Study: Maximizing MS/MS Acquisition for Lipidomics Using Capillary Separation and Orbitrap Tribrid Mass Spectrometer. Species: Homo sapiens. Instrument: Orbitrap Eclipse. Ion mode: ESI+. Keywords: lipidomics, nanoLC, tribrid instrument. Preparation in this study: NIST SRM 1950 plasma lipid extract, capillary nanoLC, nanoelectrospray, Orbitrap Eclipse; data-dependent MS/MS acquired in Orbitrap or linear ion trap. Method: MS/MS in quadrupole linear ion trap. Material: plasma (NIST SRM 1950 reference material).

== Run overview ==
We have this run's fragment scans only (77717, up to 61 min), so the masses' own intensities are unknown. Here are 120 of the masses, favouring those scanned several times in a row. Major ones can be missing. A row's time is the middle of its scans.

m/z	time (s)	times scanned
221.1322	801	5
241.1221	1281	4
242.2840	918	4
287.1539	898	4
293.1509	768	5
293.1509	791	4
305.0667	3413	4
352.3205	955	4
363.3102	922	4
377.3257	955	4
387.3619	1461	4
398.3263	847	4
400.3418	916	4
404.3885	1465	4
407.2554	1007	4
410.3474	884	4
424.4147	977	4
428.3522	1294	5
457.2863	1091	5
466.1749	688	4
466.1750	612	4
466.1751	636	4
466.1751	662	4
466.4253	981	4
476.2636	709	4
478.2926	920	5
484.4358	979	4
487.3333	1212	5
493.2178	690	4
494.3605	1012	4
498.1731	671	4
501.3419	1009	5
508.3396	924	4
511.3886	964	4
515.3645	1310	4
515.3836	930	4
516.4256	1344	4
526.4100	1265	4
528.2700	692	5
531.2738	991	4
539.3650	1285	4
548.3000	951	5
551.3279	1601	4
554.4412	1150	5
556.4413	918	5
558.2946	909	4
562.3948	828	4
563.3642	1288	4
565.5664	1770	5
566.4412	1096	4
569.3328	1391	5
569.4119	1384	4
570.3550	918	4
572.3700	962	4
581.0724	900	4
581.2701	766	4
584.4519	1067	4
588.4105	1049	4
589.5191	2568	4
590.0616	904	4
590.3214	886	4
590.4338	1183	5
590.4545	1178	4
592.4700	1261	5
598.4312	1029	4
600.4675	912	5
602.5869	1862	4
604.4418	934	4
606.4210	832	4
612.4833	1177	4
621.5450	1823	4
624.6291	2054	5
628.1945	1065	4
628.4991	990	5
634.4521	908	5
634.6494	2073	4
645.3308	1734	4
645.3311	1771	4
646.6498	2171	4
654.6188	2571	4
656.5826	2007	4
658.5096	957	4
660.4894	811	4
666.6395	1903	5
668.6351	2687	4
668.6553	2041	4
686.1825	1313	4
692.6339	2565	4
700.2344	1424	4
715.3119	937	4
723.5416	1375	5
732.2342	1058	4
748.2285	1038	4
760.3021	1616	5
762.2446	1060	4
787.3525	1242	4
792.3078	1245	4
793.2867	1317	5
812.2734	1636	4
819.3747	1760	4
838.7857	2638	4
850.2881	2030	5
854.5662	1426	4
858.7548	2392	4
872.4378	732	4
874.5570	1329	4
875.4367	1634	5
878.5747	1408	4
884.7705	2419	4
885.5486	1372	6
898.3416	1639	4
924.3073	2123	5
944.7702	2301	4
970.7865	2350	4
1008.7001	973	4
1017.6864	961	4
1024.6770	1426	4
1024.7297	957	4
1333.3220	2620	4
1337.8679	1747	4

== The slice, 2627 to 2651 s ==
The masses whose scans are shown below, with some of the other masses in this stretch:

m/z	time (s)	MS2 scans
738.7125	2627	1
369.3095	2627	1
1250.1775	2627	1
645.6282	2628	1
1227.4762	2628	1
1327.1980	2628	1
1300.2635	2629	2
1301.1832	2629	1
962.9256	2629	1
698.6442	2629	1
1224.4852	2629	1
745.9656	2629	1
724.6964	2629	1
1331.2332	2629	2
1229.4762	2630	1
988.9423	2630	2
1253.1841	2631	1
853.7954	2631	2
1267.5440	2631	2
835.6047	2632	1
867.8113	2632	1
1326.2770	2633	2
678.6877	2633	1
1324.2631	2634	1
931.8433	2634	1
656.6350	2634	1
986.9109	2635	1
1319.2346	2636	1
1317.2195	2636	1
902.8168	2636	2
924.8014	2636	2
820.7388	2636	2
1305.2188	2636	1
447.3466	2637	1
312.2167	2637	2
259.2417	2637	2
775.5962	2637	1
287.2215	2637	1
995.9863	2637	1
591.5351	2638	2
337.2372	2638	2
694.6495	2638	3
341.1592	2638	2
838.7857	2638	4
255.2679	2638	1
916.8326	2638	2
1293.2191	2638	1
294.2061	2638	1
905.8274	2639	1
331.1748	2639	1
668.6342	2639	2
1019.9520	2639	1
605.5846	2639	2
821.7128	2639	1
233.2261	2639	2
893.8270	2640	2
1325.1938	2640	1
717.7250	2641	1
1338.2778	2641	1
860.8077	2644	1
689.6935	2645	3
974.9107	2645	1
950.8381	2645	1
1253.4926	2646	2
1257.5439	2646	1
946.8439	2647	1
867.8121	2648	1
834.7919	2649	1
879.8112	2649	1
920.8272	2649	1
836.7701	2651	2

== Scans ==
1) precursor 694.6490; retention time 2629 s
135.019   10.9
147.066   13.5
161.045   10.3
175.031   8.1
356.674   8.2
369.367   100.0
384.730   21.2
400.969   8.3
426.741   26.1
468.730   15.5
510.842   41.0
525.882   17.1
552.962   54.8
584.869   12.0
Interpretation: Best ion formula, uncertain: C47H84NO2+. This scan alone may not settle the call. Much of the strong signal is not assigned to this ion.

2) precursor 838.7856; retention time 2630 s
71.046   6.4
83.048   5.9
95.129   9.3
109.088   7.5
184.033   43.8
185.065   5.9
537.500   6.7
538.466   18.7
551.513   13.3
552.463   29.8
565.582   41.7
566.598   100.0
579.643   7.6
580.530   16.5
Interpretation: Fragments: 580.530 C36H70NO4+, 579.643 C40H83O+, 83.048 C5H7O+. Best ion formula, uncertain: C52H104NO6+.

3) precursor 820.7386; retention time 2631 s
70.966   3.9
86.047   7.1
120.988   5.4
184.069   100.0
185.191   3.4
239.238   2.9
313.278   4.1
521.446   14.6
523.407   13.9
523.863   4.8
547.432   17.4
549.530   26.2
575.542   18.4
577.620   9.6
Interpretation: Best ion formula, uncertain: C51H98NO6+. Much of the strong signal is not assigned to this ion.

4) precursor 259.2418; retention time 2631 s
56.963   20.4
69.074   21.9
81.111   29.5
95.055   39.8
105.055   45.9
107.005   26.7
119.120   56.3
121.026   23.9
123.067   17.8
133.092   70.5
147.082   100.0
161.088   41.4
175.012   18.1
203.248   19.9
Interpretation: Composition C19H31+; not identified further. This scan alone may not settle the call. Much of the strong signal is not assigned to this ion.

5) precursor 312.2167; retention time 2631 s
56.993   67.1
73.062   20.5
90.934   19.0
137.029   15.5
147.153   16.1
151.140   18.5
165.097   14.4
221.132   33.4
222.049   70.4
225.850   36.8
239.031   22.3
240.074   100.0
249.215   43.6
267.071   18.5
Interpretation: Best ion formula, uncertain: C17H30NO4+. Much of the strong signal is not assigned to this ion.

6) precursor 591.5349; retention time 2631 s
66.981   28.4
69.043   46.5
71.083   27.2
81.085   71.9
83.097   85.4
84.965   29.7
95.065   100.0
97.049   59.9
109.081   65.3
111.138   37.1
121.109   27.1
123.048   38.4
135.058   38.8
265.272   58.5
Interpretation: Best ion formula, uncertain: C38H71O4+.

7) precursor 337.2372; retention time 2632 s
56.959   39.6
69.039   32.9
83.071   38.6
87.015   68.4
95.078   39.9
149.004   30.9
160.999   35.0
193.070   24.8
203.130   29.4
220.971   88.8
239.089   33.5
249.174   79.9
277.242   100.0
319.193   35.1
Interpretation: Best ion formula, uncertain: C20H33O4+. Much of the strong signal is not assigned to this ion.

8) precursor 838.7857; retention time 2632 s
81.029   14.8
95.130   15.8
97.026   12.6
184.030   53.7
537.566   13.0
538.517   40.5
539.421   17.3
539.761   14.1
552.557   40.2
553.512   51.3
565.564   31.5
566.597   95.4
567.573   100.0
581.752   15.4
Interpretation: Best ion formula, uncertain: C52H104NO6+.

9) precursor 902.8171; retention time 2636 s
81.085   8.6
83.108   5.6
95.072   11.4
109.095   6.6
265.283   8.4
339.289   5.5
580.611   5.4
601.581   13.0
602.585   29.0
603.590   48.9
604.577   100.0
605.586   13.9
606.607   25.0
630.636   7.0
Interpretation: Assigned ions: 605.586 C40H77O3+, 602.585 C40H76NO2+, 339.289 C21H39O3+. Composition C57H108NO6+; not identified further. Class: Glycerolipids.

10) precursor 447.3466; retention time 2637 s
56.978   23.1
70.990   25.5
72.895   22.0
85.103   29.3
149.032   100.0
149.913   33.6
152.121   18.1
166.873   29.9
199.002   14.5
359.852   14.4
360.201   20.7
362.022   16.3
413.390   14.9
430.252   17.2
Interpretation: Best ion formula, uncertain: C28H47O4+. Much of the strong signal is not assigned to this ion.

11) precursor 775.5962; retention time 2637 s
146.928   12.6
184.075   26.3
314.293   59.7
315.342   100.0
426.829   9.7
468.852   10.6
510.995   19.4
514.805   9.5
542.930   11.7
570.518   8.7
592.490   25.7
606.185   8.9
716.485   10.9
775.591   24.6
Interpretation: Assigned product ions: 592.490 C36H66NO5+, 184.075 C12H10NO+. Best ion formula, uncertain: C42H84N2O8P+. Much of the strong signal is not assigned to this ion.

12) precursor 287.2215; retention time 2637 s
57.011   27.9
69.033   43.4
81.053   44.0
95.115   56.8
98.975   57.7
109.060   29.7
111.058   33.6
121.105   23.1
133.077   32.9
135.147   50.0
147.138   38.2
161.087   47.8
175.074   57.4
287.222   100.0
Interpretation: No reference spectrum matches. Formula: undetermined.

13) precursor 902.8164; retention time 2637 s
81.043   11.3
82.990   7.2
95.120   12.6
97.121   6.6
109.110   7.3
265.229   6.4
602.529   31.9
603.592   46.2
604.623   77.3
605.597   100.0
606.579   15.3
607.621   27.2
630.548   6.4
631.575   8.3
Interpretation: Best ion formula, uncertain: C57H108NO6+.

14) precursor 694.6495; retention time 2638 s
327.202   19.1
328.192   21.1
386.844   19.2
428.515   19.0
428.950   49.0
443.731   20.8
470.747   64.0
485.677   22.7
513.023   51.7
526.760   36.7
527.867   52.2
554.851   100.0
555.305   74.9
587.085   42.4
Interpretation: Best ion formula, uncertain: C47H84NO2+. Much of the strong signal is not assigned to this ion.

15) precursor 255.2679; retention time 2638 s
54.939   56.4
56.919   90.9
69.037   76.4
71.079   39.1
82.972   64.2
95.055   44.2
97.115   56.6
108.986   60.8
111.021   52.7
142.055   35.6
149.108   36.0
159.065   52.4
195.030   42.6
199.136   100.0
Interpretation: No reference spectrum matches. Formula: undetermined.

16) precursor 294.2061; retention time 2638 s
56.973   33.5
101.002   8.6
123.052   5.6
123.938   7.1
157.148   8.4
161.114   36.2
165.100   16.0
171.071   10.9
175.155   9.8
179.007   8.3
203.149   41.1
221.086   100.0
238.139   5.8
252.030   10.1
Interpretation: Best ion formula, uncertain: C17H28NO3+. Much of the strong signal is not assigned to this ion.

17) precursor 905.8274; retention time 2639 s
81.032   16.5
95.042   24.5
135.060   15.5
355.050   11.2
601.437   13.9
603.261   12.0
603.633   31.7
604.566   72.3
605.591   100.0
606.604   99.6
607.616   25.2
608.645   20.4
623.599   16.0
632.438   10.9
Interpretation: Best ion formula, uncertain: C56H109N2O6+. Another ion of the same compound would help confirm this.

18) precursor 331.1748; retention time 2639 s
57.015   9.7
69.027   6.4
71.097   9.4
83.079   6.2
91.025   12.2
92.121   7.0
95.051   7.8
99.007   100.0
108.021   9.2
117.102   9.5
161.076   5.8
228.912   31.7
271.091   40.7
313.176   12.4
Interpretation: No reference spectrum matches. Formula: undetermined.

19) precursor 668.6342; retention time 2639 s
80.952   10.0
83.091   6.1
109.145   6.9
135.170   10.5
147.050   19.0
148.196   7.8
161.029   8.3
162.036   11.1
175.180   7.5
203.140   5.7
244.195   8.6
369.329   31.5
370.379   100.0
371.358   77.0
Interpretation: Best ion formula, uncertain: C45H82NO2+. This scan alone may not settle the call.

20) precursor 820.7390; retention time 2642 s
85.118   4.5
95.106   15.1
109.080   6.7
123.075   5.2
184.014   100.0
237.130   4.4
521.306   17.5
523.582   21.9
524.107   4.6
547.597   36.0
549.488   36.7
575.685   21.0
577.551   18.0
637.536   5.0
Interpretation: Assigned product ions: 637.536 C39H73O6+, 549.488 C35H65O4+. Best ion formula, uncertain: C51H98NO6+.

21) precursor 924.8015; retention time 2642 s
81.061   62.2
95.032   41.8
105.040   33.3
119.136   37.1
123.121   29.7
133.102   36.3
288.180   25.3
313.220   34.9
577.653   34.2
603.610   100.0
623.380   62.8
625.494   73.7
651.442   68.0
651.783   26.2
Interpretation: Best ion formula, uncertain: C59H106NO6+. Much of the strong signal is not assigned to this ion.

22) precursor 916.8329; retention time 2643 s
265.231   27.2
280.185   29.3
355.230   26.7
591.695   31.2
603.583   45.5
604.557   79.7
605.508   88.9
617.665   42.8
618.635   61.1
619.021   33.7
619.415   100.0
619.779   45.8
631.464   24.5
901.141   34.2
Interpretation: Best ion formula, uncertain: C58H110NO6+. Much of the strong signal is not assigned to this ion.

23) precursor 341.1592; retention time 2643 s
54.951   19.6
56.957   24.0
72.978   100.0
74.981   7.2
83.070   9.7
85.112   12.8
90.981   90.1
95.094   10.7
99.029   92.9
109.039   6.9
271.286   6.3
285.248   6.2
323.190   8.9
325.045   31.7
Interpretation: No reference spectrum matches. Formula: undetermined.

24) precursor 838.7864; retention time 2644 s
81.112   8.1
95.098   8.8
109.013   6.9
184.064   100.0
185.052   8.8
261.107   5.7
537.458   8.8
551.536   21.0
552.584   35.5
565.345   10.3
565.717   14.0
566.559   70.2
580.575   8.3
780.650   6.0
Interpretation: Best ion formula, uncertain: C52H104NO6+.

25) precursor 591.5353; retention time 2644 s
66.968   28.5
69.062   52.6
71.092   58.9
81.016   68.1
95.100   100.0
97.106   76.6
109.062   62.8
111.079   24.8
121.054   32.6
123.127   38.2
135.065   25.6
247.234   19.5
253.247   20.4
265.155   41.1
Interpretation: Best ion formula, uncertain: C38H71O4+.

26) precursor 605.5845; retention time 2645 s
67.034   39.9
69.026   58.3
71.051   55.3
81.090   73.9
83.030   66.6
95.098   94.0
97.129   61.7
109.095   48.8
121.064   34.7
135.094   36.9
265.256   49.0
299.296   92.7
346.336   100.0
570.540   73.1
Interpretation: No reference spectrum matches. Formula: undetermined.

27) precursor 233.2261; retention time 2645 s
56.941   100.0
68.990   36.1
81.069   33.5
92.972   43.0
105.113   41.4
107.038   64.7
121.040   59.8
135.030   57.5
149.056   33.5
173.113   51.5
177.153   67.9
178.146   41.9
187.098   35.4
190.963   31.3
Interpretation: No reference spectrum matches. Formula: undetermined.

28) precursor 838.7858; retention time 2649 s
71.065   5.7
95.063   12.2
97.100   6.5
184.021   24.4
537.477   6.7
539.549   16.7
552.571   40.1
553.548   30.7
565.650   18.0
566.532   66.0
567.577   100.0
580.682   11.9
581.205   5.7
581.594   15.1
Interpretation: Assigned product ions: 552.571 C36H74NO2+, 97.100 C7H13+. Best ion formula, uncertain: C52H104NO6+.

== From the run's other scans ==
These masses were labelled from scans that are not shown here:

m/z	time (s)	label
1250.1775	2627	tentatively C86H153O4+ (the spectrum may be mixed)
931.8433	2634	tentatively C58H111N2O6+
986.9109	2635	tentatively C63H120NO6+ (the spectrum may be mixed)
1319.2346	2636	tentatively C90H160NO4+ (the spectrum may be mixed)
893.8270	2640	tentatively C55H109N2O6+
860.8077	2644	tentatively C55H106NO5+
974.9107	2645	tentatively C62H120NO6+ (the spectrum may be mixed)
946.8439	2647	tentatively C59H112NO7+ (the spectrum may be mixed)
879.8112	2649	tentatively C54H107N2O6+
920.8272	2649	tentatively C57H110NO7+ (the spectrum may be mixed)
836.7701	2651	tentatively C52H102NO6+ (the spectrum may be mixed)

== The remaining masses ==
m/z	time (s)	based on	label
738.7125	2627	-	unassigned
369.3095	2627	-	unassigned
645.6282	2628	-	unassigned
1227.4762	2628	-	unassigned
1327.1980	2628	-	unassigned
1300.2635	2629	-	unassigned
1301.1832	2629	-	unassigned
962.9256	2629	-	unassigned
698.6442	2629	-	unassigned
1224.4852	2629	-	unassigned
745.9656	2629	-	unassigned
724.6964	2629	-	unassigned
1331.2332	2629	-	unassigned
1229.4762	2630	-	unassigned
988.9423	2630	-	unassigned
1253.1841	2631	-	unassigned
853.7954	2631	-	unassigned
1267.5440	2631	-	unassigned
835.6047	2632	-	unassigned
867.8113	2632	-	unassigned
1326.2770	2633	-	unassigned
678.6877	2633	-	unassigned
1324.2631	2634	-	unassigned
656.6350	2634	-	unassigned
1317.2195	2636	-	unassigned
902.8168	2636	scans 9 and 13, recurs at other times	C57H108NO6+ (perhaps background, or a peak's tail)
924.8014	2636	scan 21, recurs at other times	tentatively C59H106NO6+ (the spectrum may be mixed) (perhaps background, or a peak's tail)
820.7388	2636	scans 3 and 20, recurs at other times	tentatively C51H98NO6+ (the spectrum may be mixed) (perhaps background, or a peak's tail)
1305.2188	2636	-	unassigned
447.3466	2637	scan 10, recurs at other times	tentatively C28H47O4+ (the spectrum may be mixed) (perhaps background, or a peak's tail)
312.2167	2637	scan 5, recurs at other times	tentatively C17H30NO4+ (the spectrum may be mixed) (perhaps background, or a peak's tail)
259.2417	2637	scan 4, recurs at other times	probably C19H31+ (the spectrum may be mixed) (perhaps background, or a peak's tail)
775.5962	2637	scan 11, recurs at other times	tentatively C42H84N2O8P+ (the spectrum may be mixed) (perhaps background, or a peak's tail)
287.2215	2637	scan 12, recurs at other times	unassigned (perhaps background, or a peak's tail)
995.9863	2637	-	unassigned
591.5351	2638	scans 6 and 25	tentatively C38H71O4+
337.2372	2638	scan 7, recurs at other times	tentatively C20H33O4+ (the spectrum may be mixed) (perhaps background, or a peak's tail)
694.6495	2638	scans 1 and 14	tentatively C47H84NO2+ (the spectrum may be mixed)
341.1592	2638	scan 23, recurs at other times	unassigned (perhaps background, or a peak's tail)
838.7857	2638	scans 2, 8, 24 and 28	tentatively C52H104NO6+
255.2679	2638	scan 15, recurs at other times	unassigned (perhaps background, or a peak's tail)
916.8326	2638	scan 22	tentatively C58H110NO6+ (the spectrum may be mixed)
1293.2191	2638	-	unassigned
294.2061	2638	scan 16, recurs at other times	tentatively C17H28NO3+ (the spectrum may be mixed) (perhaps background, or a peak's tail)
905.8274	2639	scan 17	tentatively C56H109N2O6+
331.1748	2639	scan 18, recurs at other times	unassigned (perhaps background, or a peak's tail)
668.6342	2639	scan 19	tentatively C45H82NO2+
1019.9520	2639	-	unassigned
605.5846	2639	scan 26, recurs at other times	unassigned (perhaps background, or a peak's tail)
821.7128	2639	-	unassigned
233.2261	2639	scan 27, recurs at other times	unassigned (perhaps background, or a peak's tail)
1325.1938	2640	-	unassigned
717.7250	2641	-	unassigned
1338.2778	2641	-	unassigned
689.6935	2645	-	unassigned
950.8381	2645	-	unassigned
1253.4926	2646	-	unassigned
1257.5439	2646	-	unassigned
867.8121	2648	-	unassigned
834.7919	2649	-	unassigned